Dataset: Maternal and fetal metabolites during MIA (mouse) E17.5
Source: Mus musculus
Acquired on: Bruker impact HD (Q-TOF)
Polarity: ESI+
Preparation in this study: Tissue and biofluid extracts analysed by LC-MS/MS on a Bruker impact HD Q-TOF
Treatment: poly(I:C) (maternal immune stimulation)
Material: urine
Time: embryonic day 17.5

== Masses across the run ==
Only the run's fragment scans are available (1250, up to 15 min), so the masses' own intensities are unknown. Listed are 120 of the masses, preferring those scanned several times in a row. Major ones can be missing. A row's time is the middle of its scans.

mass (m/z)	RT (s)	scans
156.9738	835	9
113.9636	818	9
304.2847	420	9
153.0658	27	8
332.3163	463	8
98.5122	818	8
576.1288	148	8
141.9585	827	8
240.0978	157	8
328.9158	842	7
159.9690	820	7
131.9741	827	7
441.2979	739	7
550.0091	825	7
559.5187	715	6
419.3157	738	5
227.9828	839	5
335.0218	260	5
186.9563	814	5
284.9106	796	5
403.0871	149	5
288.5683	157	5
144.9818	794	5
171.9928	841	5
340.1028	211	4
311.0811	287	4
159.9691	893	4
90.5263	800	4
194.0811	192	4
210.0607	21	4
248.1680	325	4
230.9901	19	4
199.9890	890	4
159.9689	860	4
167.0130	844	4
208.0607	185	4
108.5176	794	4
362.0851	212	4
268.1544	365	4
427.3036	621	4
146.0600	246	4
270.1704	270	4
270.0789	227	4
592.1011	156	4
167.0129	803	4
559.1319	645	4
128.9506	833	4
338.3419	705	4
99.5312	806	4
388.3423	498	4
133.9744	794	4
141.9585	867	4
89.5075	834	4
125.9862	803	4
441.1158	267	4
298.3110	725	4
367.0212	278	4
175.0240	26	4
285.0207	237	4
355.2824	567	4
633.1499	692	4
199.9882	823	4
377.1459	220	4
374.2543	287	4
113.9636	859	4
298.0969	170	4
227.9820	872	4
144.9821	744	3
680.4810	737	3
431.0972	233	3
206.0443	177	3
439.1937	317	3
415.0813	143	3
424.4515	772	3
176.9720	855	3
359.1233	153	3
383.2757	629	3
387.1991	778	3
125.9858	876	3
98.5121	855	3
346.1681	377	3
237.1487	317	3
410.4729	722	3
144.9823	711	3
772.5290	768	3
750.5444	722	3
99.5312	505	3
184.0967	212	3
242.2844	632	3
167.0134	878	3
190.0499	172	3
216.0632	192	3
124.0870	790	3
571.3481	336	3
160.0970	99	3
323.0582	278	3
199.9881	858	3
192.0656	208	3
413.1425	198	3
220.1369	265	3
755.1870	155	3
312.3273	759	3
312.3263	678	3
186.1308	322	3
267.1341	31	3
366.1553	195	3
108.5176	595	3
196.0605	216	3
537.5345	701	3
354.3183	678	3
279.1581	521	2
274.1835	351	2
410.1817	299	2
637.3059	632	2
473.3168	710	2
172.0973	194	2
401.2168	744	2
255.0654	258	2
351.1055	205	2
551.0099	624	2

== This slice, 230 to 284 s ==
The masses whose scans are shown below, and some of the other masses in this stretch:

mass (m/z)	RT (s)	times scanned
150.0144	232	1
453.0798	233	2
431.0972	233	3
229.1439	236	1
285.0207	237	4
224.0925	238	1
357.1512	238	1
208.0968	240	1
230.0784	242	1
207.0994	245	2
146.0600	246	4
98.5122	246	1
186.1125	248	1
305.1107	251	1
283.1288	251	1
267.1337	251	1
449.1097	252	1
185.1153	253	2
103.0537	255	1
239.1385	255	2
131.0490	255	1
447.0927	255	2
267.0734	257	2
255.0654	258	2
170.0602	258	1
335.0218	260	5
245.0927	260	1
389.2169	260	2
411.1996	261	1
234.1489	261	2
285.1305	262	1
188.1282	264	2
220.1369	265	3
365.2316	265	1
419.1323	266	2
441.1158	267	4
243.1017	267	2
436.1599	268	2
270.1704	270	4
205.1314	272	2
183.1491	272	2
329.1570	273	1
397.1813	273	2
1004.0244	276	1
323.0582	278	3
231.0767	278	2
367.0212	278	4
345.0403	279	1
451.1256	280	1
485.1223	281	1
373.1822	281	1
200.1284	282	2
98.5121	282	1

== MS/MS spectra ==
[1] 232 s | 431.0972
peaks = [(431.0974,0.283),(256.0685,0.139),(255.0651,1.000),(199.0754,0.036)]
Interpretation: C21H19O10+; most likely C21H18O10 as [M+H]+. No structure assigned. Confidence 0.84. Likely class: Isoflavonoids.
Ranked candidates for C21H18O10 [M+H]+: 49% daidzein-7-o-glucuronide, O=C(O)C1OC(Oc2ccc3c(=O)c(-c4ccc(O)cc4)coc3c2)C(O)C(O)C1O; 6% Daidzein 4'-O-glucuronide, O=C(O)C1OC(Oc2ccc(-c3coc4cc(O)ccc4c3=O)cc2)C(O)C(O)C1O; 45% none of these
Peak formulas, by exact mass: 255.0651 C15H11O4+; 431.0974 C21H19O10+ (precursor)

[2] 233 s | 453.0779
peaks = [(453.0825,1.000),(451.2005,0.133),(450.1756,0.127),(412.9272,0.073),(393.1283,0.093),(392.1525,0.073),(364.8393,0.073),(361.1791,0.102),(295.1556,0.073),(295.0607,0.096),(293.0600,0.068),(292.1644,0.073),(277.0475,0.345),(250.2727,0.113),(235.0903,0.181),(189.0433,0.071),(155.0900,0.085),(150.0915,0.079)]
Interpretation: Appears at about the same time as scan 1, and the two masses fit one molecule, C21H18O10, as [M+H]+ there and [M+Na]+ here. That would make the ion C21H18NaO10+.

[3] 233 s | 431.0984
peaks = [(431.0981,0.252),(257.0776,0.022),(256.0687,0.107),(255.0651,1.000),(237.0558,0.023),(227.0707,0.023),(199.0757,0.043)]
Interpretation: C21H19O10+; most likely C21H18O10 as [M+H]+. No structure assigned. Confidence 0.84. Likely class: Isoflavonoids.
Ranked candidates for C21H18O10 [M+H]+: 49% daidzein-7-o-glucuronide, O=C(O)C1OC(Oc2ccc3c(=O)c(-c4ccc(O)cc4)coc3c2)C(O)C(O)C1O; 6% Daidzein 4'-O-glucuronide, O=C(O)C1OC(Oc2ccc(-c3coc4cc(O)ccc4c3=O)cc2)C(O)C(O)C1O; 45% none of these
Peak formulas, by exact mass: 199.0757 C13H11O2+; 255.0651 C15H11O4+; 431.0981 C21H19O10+ (precursor)

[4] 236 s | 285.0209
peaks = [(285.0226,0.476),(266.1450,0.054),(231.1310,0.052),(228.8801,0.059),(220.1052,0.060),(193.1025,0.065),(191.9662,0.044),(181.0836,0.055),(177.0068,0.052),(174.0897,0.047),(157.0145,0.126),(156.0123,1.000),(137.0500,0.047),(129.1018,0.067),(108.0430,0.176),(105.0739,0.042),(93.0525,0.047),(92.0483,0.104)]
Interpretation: Tentatively Sulfachloropyridazine, Nc1ccc(S(=O)(=O)Nc2ccc(Cl)nn2)cc1 (C10H9ClN4O2S, [M+H]+). Confidence 0.57. Likely class: Benzene and substituted derivatives.
Ranked candidates for C10H9ClN4O2S [M+H]+: 57% Sulfachloropyridazine, Nc1ccc(S(=O)(=O)Nc2ccc(Cl)nn2)cc1; 36% Sulfaclozine, Nc1ccc(S(=O)(=O)Nc2cncc(Cl)n2)cc1; 7% none of these
Peak formulas, by exact mass: 92.0483 C6H6N+; 156.0123 C6H6NO2S+; 285.0226 C10H10ClN4O2S+ (precursor)

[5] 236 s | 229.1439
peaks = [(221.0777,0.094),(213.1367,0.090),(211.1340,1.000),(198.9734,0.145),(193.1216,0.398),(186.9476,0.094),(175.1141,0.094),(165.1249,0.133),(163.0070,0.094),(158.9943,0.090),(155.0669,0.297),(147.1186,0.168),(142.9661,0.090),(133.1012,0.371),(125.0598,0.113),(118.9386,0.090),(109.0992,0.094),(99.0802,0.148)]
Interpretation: C12H21O4+; most likely C12H20O4 as [M+H]+. No structure assigned. Confidence 0.82.
Peak formulas, by exact mass: 99.0802 C6H11O+; 125.0598 C7H9O2+; 133.1012 C10H13+; 193.1216 C12H17O2+; 211.1340 C12H19O3+

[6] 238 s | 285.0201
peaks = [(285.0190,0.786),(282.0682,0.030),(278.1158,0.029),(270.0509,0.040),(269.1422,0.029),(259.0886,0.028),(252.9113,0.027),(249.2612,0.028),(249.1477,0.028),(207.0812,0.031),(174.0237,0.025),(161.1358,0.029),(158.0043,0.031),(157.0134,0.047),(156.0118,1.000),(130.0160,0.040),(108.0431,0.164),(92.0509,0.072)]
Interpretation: Tentatively Sulfachloropyridazine, Nc1ccc(S(=O)(=O)Nc2ccc(Cl)nn2)cc1 (C10H9ClN4O2S, [M+H]+). Confidence 0.53. Likely class: Benzene and substituted derivatives. This scan alone may not settle the call.
Ranked candidates for C10H9ClN4O2S [M+H]+: 53% Sulfachloropyridazine, Nc1ccc(S(=O)(=O)Nc2ccc(Cl)nn2)cc1; 33% Sulfaclozine, Nc1ccc(S(=O)(=O)Nc2cncc(Cl)n2)cc1; 14% none of these
Peak formulas, by exact mass: 130.0160 C4H5ClN3+; 156.0118 C6H6NO2S+; 285.0190 C10H10ClN4O2S+ (precursor)

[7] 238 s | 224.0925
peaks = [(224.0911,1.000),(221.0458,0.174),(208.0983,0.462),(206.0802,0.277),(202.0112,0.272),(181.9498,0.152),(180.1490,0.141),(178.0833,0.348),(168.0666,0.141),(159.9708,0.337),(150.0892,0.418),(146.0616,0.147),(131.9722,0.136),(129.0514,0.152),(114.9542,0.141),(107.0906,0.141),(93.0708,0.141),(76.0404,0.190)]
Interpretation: C11H14NO4+; most likely C11H13NO4 as [M+H]+. No structure assigned.

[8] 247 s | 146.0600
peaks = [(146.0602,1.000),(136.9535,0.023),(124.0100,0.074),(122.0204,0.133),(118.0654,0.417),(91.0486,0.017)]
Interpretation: The ion is C9H8NO+. Confidence 1.00.
Peak formulas, by exact mass: 118.0654 C8H8N+; 146.0602 C9H8NO+ (precursor)

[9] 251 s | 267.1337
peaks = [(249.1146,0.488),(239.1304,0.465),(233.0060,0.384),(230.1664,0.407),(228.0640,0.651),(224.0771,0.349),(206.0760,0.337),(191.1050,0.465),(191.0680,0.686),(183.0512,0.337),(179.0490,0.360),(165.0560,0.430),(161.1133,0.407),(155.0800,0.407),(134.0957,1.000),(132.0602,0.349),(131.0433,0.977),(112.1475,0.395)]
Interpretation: No formula scored well. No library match.

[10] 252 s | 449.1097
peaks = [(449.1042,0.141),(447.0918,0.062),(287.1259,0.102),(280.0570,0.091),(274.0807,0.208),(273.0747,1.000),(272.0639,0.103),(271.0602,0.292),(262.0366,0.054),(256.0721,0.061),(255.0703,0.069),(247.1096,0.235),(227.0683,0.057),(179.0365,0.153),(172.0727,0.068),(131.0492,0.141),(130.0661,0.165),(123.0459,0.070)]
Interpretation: Best ion formula, uncertain: C21H21O11+. Confidence 0.89.
Peak formulas, by exact mass: 131.0492 C9H7O+; 271.0602 C15H11O5+; 273.0747 C15H13O5+; 287.1259 C17H19O4+; 449.1042 C21H21O11+ (precursor)

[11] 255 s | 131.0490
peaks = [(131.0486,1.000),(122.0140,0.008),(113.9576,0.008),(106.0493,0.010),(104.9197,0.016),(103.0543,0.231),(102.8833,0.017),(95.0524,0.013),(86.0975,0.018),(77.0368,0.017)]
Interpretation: The ion is C9H7O+. This scan alone may not settle the call. Confidence 0.94.
Ranked candidates for C9H8O2 [M+H-H2O]+: 17% Cinnamic acid, O=C(O)C=Cc1ccccc1; 83% none of these
Peak formulas, by exact mass: 103.0543 C8H7+; 131.0486 C9H7O+ (precursor)

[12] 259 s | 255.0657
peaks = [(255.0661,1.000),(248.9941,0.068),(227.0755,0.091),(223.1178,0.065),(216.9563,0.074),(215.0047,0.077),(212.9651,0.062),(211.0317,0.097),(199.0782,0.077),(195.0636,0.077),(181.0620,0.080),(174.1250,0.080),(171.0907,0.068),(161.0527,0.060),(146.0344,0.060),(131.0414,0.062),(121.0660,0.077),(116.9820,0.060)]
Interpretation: Best ion formula, uncertain: C15H11O4+.

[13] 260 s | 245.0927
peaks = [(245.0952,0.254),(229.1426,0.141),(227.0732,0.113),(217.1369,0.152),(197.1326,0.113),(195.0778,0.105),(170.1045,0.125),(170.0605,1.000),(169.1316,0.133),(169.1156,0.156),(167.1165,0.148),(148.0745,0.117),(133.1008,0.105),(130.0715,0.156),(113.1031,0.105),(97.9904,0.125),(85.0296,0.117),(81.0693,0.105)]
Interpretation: Best ion formula, uncertain: C13H13N2O3+. Confidence 0.58.
Ranked candidates for C13H12N2O3 [M+H]+: 20% Indolyl-3-acryloylglycine, O=C(O)CNC(=O)C=Cc1c[nH]c2ccccc12; 80% none of these
Peak formulas, by exact mass: 81.0693 C6H9+; 85.0296 C4H5O2+; 133.1008 C10H13+; 148.0745 C9H10NO+; 170.0605 C11H8NO+; 195.0778 C9H11N2O3+

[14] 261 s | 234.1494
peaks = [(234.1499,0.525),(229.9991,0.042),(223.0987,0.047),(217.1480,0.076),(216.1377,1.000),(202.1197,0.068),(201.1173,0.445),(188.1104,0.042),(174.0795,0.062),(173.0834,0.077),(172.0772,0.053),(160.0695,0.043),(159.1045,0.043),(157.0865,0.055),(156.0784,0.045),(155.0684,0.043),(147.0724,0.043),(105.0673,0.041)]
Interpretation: The ion is C14H20NO2+. This scan alone may not settle the call. Confidence 0.97.
Peak formulas, by exact mass: 216.1377 C14H18NO+; 234.1499 C14H20NO2+ (precursor)

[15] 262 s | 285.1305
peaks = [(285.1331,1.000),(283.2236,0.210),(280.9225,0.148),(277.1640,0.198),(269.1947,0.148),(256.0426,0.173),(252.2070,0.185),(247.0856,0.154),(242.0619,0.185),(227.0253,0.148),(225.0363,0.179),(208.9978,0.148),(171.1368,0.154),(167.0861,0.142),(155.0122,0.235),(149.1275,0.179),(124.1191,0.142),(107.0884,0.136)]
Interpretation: Best ion formula, uncertain: C12H22NaO6+. Another ion of the same compound would help confirm this.

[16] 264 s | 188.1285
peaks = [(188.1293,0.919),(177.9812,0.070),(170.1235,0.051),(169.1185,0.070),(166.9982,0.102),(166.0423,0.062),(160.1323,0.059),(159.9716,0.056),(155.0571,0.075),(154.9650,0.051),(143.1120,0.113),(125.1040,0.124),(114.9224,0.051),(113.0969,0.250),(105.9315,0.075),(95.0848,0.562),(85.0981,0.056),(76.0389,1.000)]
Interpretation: C9H18NO3+; most likely C9H17NO3 as [M+H]+. No structure assigned. This scan alone may not settle the call. Confidence 0.88.
Ranked candidates for C9H17NO3 [M+H]+: 35% N-Heptanoylglycine, CCCCCCC(=O)NCC(=O)O; 65% none of these
Peak formulas, by exact mass: 76.0389 C2H6NO2+; 95.0848 C7H11+; 113.0969 C7H13O+; 160.1323 C8H18NO2+; 188.1293 C9H18NO3+ (precursor)

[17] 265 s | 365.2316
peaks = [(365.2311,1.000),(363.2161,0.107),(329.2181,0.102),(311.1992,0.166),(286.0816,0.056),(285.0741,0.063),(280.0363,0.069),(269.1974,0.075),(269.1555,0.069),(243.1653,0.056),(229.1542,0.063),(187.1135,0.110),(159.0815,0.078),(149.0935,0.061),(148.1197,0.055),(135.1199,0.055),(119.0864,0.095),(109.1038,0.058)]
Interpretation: C21H33O5+; most likely C21H32O5 as [M+H]+. No structure assigned.

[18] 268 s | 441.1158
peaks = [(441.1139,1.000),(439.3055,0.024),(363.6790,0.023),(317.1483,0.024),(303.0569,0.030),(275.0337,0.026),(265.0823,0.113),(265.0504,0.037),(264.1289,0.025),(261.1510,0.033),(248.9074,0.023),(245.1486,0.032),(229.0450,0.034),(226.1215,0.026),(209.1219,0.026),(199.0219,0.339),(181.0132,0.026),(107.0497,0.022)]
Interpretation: The ion is C21H22NaO9+. Confidence 0.90.
Peak formulas, by exact mass: 107.0497 C7H7O+; 181.0132 C8H5O5+; 199.0219 C6H8NaO6+; 265.0504 C16H9O4+; 265.0823 C15H14NaO3+; 275.0337 C15H8NaO4+; 441.1139 C21H22NaO9+ (precursor)

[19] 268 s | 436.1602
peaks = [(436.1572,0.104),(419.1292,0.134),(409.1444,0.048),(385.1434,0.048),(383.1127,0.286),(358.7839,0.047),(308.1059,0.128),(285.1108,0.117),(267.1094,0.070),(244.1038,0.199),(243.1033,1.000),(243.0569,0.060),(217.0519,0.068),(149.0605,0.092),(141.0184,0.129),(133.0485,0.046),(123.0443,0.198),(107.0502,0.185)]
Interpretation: C21H26NO9+; most likely C21H22O9 as [M+NH4]+. No structure assigned. Confidence 0.97.
Ranked candidates for C21H22O9 [M+NH4]+: 15% Equol 7-O-glucuronide, O=C(O)C1OC(Oc2ccc3c(c2)OCC(c2ccc(O)cc2)C3)C(O)C(O)C1O; 85% none of these
Peak formulas, by exact mass: 107.0502 C7H7O+; 123.0443 C7H7O2+; 133.0485 C5H9O4+; 141.0184 C6H5O4+; 149.0605 C9H9O2+; 243.1033 C15H15O3+; 285.1108 C17H17O4+; 383.1127 C21H19O7+; 436.1572 C21H26NO9+ (precursor)

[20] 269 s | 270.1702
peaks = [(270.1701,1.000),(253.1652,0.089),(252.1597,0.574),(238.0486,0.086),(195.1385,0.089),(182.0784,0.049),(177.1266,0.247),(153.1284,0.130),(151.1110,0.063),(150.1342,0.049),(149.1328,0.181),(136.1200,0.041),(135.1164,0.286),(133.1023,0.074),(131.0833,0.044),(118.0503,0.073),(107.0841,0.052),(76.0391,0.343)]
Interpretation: C14H24NO4+; most likely C14H23NO4 as [M+H]+. No structure assigned. Confidence 0.86. Likely class: Carboxylic acids and derivatives.
Peak formulas, by exact mass: 76.0391 C2H6NO2+; 118.0503 C4H8NO3+; 133.1023 C10H13+; 135.1164 C10H15+; 149.1328 C11H17+; 151.1110 C10H15O+; 153.1284 C10H17O+; 177.1266 C12H17O+; 195.1385 C12H19O2+; 252.1597 C14H22NO3+; 270.1701 C14H24NO4+ (precursor)

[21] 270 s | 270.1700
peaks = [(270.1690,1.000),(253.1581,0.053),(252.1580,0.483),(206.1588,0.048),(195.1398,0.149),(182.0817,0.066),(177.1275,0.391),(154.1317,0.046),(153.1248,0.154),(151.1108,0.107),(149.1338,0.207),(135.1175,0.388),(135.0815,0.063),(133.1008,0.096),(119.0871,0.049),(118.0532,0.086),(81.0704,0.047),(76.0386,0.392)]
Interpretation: C14H24NO4+; most likely C14H23NO4 as [M+H]+. No structure assigned. Confidence 0.87. Likely class: Carboxylic acids and derivatives.
Peak formulas, by exact mass: 76.0386 C2H6NO2+; 81.0704 C6H9+; 133.1008 C10H13+; 135.0815 C9H11O+; 135.1175 C10H15+; 149.1338 C11H17+; 151.1108 C10H15O+; 177.1275 C12H17O+; 182.0817 C9H12NO3+; 252.1580 C14H22NO3+; 270.1690 C14H24NO4+ (precursor)

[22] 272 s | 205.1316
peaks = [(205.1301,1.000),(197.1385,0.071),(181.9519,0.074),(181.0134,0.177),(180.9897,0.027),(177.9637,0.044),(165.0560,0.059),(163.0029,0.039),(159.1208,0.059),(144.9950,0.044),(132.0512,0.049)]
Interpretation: The ion is C10H18N2NaO+. Another ion of the same compound would help confirm this.

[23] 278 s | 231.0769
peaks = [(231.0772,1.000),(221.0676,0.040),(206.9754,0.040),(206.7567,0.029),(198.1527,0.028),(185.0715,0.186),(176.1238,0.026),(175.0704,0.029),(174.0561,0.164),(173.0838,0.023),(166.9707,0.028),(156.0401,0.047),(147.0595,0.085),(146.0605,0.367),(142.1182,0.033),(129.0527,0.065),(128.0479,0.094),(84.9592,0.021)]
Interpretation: C12H11N2O3+; most likely C12H10N2O3 as [M+H]+. No structure assigned. This scan alone may not settle the call. Confidence 0.93.
Ranked candidates for C12H10N2O3 [M+H]+: 41% 2-(quinoline-2-carbonylamino)acetic acid, O=C(O)CNC(=O)c1ccc2ccccc2n1; 7% 2-(isoquinoline-1-carbonylamino)acetic acid, O=C(O)CNC(=O)c1nccc2ccccc12 (in silico); 52% none of these
Peak formulas, by exact mass: 146.0605 C9H8NO+; 174.0561 C10H8NO2+; 185.0715 C11H9N2O+; 231.0772 C12H11N2O3+ (precursor)

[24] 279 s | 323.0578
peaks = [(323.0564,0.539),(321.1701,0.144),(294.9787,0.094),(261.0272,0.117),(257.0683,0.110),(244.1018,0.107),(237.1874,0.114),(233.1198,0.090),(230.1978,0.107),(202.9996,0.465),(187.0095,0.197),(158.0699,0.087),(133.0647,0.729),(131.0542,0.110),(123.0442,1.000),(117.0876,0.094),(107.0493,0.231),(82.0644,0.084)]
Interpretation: C15H15O6S+; most likely C15H14O6S as [M+H]+. No structure assigned. Confidence 0.89.
Ranked candidates for C15H14O6S [M+H]+: 37% O=S(=O)(O)Oc1ccc(C2COc3cc(O)ccc3C2)cc1; 63% none of these
Peak formulas, by exact mass: 107.0493 C7H7O+; 123.0442 C7H7O2+; 133.0647 C9H9O+; 202.9996 C7H7O5S+; 323.0564 C15H15O6S+ (precursor)

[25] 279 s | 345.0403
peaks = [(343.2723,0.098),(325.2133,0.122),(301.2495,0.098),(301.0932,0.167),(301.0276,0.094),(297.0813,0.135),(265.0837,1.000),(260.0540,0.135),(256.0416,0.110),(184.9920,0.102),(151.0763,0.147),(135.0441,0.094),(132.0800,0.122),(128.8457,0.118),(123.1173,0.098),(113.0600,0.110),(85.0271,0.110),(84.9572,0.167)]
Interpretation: Comes out with scan 24, and the two masses fit one molecule, C15H14O6S, as [M+H]+ there and [M+Na]+ here. That would make the ion C15H14NaO6S+.
Peak formulas, by exact mass: 113.0600 C6H9O2+; 135.0441 C8H7O2+; 151.0763 C9H11O2+; 265.0837 C15H14NaO3+

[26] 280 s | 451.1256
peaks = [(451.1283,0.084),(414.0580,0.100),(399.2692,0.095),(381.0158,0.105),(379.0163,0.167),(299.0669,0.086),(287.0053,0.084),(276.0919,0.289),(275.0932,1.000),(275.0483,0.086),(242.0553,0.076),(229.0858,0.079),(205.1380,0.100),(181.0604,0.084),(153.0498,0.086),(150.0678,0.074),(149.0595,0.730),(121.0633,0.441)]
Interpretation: Best ion formula, uncertain: C21H23O11+. This scan alone may not settle the call. Confidence 0.90.
Peak formulas, by exact mass: 149.0595 C9H9O2+; 229.0858 C14H13O3+; 275.0932 C15H15O5+; 287.0053 C10H7O10+; 451.1283 C21H23O11+ (precursor)

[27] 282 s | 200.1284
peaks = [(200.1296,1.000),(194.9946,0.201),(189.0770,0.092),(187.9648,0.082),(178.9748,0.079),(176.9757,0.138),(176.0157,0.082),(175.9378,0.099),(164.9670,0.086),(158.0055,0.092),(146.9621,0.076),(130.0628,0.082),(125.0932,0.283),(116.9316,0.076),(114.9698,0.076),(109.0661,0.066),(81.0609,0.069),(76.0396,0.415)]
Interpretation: Best ion formula, uncertain: C10H18NO3+.

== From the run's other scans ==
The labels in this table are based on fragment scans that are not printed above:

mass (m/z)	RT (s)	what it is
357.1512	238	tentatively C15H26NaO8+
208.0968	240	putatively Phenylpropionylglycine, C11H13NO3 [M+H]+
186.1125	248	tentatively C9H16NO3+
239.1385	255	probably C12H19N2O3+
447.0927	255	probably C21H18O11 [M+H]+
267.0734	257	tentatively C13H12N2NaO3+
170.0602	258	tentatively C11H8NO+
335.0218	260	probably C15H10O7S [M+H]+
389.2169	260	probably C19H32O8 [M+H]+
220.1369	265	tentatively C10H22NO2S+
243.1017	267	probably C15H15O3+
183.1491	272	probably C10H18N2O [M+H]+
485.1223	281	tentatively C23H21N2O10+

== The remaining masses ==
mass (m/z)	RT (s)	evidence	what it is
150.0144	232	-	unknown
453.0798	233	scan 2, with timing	probably [M+Na]+ of the molecule that gives 431.0972 (C21H18O10)
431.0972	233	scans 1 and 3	probably C21H18O10 [M+H]+
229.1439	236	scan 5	probably C12H20O4 [M+H]+
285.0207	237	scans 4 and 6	tentatively Sulfachloropyridazine, C10H9ClN4O2S [M+H]+, often an added standard
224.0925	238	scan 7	probably C11H13NO4 [M+H]+
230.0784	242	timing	probably [M+Na]+ of the molecule that gives 208.0968 (putatively Phenylpropionylglycine)
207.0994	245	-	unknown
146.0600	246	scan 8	C9H8NO+
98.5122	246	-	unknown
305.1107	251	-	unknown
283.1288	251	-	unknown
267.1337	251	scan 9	unknown
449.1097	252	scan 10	tentatively C21H21O11+
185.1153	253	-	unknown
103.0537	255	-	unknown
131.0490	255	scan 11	probably C9H7O+
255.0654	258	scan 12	tentatively C15H11O4+
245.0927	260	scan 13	tentatively C13H13N2O3+
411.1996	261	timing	probably [M+Na]+ of the molecule that gives 389.2169 (C19H32O8)
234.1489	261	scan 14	probably C14H20NO2+
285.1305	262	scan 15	tentatively C12H22NaO6+
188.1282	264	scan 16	probably C9H17NO3 [M+H]+
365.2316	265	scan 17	probably C21H32O5 [M+H]+
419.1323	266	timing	probably [M+H]+ of the molecule that gives 436.1599 (C21H22O9)
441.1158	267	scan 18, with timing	probably [M+Na]+ of the molecule that gives 436.1599 (C21H22O9)
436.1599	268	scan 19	probably C21H22O9 [M+NH4]+
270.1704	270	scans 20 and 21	probably C14H23NO4 [M+H]+
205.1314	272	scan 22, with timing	probably [M+Na]+ of the molecule that gives 183.1491 (C10H18N2O)
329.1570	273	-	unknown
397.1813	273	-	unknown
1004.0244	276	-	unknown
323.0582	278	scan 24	probably C15H14O6S [M+H]+
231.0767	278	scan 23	probably C12H10N2O3 [M+H]+
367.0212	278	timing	probably [M+2Na-H]+ of the molecule that gives 323.0582 (C15H14O6S)
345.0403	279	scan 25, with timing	probably [M+Na]+ of the molecule that gives 323.0582 (C15H14O6S)
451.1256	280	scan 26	tentatively C21H23O11+
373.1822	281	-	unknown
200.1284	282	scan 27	tentatively C10H18NO3+
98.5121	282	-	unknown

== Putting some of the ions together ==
- At 233 s, 2 masses probably come from one molecule, C21H18O10: 431.0972 [M+H]+ and 453.0798 [M+Na]+.
- At 240 s, 2 masses probably come from one molecule, putatively Phenylpropionylglycine (C11H13NO3): 208.0968 [M+H]+ and 230.0784 [M+Na]+.
- At 260 s, 2 masses probably come from one molecule, C19H32O8: 389.2169 [M+H]+ and 411.1996 [M+Na]+.
- At 268 s, 3 masses probably come from one molecule, C21H22O9: 436.1599 [M+NH4]+, 419.1323 [M+H]+ and 441.1158 [M+Na]+.
- At 272 s, 2 masses probably come from one molecule, C10H18N2O: 183.1491 [M+H]+ and 205.1314 [M+Na]+.
- At 278 s, 3 masses probably come from one molecule, C15H14O6S: 323.0582 [M+H]+, 345.0403 [M+Na]+ and 367.0212 [M+2Na-H]+.